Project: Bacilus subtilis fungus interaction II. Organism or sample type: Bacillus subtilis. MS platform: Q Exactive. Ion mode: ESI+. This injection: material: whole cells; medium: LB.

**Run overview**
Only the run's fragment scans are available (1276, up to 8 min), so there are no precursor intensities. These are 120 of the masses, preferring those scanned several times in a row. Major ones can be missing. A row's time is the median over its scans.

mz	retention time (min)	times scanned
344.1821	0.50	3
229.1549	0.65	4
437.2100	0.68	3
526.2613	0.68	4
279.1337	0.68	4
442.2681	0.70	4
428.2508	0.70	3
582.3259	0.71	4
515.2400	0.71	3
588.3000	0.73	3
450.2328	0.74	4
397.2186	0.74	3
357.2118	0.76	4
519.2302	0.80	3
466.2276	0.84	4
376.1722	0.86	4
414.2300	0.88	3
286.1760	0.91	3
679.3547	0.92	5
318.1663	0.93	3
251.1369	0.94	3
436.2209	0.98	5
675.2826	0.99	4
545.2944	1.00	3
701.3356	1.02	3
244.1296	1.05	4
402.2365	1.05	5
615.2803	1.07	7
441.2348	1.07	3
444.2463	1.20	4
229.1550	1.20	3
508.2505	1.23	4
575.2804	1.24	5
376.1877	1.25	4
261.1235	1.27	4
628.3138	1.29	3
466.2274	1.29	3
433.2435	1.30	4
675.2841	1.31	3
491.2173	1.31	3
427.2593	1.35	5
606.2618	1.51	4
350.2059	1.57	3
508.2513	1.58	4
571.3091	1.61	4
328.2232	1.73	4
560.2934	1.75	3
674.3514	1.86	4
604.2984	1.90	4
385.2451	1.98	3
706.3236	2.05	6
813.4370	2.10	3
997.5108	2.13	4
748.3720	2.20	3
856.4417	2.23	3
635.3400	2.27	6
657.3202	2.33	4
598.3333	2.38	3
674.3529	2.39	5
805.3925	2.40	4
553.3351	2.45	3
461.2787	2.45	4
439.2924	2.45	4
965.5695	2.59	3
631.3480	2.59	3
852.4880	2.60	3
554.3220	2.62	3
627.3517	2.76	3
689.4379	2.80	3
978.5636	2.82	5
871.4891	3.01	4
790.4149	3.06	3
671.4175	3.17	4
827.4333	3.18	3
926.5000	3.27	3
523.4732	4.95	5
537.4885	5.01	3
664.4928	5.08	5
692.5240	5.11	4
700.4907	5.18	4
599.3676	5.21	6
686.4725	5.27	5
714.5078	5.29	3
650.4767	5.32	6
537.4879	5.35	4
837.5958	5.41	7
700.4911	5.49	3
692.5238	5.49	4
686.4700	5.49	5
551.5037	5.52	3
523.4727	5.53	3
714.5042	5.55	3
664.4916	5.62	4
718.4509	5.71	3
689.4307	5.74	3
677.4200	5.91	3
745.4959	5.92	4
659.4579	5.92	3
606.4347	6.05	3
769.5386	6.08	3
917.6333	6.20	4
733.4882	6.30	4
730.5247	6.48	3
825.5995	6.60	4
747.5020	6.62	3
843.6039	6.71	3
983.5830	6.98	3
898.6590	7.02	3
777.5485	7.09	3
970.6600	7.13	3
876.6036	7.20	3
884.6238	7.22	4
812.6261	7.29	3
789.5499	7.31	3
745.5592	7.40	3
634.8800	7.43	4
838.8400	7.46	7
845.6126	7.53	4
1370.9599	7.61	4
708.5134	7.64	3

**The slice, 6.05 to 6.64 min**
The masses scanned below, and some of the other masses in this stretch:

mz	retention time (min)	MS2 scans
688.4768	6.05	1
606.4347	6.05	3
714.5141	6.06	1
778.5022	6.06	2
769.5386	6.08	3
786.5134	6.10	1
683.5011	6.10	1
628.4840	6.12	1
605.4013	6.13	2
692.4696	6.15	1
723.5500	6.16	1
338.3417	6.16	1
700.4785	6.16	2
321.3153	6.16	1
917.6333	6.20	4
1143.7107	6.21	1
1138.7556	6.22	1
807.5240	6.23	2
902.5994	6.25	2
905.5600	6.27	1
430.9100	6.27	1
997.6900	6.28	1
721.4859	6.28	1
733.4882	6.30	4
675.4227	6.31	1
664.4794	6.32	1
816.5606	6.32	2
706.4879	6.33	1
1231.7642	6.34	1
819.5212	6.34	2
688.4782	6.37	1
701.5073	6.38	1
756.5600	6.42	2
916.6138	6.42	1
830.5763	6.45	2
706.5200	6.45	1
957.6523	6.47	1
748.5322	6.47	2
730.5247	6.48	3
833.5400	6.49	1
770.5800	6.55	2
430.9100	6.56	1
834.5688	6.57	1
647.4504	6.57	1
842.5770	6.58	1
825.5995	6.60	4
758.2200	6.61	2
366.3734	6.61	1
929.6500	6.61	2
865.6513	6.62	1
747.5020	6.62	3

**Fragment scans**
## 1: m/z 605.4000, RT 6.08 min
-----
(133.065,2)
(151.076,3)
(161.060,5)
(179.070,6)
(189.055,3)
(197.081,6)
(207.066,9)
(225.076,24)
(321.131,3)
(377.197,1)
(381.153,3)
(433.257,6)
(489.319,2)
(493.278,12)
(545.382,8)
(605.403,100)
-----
Best ion formula, uncertain: C33H58NaO8+. (p = 0.67)

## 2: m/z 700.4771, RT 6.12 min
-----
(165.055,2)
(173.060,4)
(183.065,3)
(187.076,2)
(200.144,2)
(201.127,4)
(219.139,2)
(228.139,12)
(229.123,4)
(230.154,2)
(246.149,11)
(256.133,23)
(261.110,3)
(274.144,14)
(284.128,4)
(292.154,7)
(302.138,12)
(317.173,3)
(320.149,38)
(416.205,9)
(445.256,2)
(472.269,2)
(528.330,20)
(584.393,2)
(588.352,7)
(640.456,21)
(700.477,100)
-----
Tentative formulas, best first: C41H66NO8+ 0.20. Mass differences fit C2H4O2 to 640.456.

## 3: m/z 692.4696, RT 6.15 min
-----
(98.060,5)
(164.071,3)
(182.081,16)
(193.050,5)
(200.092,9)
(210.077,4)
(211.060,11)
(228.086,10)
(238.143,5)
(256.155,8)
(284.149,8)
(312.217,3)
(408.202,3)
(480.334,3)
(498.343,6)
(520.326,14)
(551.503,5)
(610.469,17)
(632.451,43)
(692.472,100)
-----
Ion C37H67NNaO9+, likely [M+Na]+ of C37H67NO9; structure open. (p = 0.85)

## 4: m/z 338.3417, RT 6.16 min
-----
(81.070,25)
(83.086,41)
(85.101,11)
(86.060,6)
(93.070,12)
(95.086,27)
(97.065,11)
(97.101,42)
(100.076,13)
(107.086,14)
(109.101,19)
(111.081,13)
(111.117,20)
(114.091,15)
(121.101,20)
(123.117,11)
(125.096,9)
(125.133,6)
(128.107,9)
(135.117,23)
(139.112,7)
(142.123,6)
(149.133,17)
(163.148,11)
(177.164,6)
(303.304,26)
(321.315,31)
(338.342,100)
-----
Ion C22H44NO+, likely [M+H]+ of C22H43NO; structure open. (p = 0.98) Class: Fatty Acyls.

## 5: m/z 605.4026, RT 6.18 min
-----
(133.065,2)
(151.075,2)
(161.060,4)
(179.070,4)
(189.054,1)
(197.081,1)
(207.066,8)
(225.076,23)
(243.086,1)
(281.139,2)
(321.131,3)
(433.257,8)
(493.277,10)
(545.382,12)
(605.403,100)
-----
Best ion formula, uncertain: C33H58NaO8+. (p = 0.67)

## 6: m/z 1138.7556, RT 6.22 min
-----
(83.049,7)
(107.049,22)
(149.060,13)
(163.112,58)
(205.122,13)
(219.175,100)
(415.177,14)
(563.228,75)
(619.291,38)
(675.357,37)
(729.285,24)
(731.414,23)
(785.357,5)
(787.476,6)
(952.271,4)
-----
Best ion formula, uncertain: C69H104NO12+. (p = 0.55)

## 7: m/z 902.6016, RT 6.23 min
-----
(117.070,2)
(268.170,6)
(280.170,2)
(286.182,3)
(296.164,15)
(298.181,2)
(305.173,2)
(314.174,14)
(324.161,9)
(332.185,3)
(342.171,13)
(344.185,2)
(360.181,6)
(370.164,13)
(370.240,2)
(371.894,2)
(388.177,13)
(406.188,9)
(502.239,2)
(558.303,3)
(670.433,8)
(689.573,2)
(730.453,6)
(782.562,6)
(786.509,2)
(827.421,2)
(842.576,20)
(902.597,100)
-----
Mass differences fit C2H4O2 to 842.576. Low-mass fragments fit 117.070 C9H9+.

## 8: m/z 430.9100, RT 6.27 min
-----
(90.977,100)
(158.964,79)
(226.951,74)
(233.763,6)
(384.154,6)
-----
Likely salt cluster ion. (p = 0.80)

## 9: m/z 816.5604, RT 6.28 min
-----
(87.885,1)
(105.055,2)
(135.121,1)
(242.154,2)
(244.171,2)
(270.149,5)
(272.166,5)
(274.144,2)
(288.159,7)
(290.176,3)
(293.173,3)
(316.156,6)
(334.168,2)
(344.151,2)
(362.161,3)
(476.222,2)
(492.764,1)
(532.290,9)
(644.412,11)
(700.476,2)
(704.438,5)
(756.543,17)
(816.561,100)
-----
Mass differences fit C2H4O2 to 756.543. Low-mass fragments fit 105.055 C4H9O3+.

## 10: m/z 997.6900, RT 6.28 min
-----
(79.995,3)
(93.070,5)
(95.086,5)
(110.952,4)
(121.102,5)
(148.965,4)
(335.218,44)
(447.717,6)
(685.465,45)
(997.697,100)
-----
Best ion formula, uncertain: C57H98NaO12+.

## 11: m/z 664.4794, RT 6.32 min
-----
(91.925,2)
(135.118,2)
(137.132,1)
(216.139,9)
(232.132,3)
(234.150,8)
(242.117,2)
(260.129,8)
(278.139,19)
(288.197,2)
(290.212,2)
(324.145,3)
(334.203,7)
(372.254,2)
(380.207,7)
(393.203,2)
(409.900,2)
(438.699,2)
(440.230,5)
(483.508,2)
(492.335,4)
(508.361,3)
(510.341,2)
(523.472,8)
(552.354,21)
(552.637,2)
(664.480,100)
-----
Tentative formulas, best first: C38H66NO8+ 0.56. Top candidate: [M+H]+ of C38H65NO8. Low-mass fragments fit 137.132 C10H17+, 135.118 C10H15+.

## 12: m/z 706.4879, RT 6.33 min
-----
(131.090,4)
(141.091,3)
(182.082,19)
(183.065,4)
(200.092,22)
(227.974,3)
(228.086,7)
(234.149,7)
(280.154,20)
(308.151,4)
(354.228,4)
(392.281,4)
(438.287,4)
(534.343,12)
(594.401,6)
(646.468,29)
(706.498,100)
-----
Tentative formulas, best first: C40H68NO9+ 0.26. Mass differences fit C2H4O2 to 646.468.

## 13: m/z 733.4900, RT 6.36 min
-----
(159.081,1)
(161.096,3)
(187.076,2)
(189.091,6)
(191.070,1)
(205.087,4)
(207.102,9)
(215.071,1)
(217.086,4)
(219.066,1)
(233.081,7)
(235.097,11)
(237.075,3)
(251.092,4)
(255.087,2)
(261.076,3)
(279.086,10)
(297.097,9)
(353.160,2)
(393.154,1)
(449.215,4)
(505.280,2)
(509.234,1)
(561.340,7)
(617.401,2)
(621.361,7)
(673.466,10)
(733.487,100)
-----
Tentative formulas, best first: C42H69O10+ 0.36. Mass differences fit C2H4O2 to 673.466.

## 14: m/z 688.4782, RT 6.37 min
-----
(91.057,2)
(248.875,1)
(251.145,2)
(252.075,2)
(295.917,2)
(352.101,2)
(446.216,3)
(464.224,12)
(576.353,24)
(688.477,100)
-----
Best ion formula, uncertain: C35H70NNaO8P+. What was isolated is the M+2 isotope of that ion.

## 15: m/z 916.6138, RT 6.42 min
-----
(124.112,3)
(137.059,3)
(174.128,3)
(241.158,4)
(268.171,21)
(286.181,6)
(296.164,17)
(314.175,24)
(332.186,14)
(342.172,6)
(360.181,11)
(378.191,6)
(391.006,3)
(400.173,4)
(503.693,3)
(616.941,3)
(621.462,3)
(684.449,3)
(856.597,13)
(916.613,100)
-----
Low-mass fragments fit 174.128 C12H16N+, 124.112 C8H14N+.

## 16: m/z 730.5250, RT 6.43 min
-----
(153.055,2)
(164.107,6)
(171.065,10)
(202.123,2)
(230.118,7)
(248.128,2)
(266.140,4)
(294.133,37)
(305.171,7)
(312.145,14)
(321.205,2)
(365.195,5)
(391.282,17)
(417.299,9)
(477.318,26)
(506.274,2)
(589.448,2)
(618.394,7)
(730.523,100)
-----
Tentative formulas, best first: C41H73NNaO8+ 0.10.

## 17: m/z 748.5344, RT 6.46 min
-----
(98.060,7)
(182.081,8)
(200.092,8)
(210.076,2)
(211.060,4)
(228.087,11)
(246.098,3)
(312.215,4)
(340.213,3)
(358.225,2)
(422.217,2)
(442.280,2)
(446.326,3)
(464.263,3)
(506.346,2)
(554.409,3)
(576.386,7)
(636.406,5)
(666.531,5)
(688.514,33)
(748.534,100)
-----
Best ion formula, uncertain: C41H75NNaO9+. (p = 0.68)

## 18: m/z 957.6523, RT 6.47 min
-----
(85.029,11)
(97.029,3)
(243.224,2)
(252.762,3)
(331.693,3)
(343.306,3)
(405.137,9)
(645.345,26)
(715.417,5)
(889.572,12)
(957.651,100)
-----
Low-mass fragments fit 97.029 C5H5O2+, 85.029 C4H5O2+.

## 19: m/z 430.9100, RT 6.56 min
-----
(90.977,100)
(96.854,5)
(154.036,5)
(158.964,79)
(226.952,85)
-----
Likely salt cluster ion. (p = 0.80)

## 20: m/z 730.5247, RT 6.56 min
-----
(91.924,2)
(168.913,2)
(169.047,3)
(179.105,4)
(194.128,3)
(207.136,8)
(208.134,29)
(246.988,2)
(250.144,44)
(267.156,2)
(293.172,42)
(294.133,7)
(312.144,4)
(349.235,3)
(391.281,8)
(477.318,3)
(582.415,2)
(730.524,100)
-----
Tentative formulas, best first: C41H73NNaO8+ 0.19.

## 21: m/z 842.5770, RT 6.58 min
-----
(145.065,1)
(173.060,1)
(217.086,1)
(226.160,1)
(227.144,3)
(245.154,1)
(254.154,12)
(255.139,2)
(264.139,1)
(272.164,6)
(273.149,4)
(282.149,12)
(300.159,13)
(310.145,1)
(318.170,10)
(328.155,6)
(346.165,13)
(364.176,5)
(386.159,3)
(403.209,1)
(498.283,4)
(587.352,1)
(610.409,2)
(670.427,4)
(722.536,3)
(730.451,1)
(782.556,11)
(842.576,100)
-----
Mass differences fit C2H4O2 to 782.556.

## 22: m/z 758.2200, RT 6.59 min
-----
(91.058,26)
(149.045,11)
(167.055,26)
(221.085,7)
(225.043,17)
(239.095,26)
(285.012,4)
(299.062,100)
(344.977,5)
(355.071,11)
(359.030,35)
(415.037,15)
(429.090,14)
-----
Likely siloxane background ion. (p = 0.95)

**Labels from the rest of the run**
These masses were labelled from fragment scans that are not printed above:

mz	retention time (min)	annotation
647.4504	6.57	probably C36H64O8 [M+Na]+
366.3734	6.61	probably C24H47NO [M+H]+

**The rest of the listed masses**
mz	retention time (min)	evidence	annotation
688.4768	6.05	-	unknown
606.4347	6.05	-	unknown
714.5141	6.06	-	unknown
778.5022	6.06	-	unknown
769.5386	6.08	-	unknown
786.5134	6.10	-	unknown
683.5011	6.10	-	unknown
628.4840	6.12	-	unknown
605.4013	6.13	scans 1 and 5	tentatively C33H58NaO8+
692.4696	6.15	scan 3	probably C37H67NO9 [M+Na]+
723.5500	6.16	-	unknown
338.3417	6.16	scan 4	probably C22H43NO [M+H]+
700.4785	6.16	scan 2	unknown
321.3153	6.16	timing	probably [M+H-NH3]+ of the molecule that gives 338.3417 (C22H43NO)
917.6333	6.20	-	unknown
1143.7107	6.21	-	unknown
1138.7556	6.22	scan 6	tentatively C69H104NO12+
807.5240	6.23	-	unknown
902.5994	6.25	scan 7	unknown
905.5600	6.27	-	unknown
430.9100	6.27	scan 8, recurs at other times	probably a salt cluster ion (perhaps background, or a peak's tail)
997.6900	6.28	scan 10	tentatively C57H98NaO12+
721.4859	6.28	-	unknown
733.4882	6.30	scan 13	unknown
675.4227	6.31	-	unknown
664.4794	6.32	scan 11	unknown
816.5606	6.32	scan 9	unknown
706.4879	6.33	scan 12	unknown
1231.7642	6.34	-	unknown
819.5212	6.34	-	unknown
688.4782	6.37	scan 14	perhaps an isotope peak of C35H70NNaO8P+
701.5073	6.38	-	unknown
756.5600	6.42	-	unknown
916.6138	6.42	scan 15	unknown
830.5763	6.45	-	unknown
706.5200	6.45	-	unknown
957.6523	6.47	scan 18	unknown
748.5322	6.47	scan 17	tentatively C41H75NNaO9+
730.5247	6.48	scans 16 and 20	unknown
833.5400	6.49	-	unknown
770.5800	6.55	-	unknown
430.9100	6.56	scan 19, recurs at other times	probably a salt cluster ion (perhaps background, or a peak's tail)
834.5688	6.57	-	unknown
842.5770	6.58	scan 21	unknown
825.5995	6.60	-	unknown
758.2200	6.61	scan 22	probably a siloxane background ion
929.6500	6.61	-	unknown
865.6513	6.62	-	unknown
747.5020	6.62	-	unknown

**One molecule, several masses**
- At 6.16 min, 2 masses probably come from one molecule, C22H43NO: 338.3417 [M+H]+ and 321.3153 [M+H-NH3]+.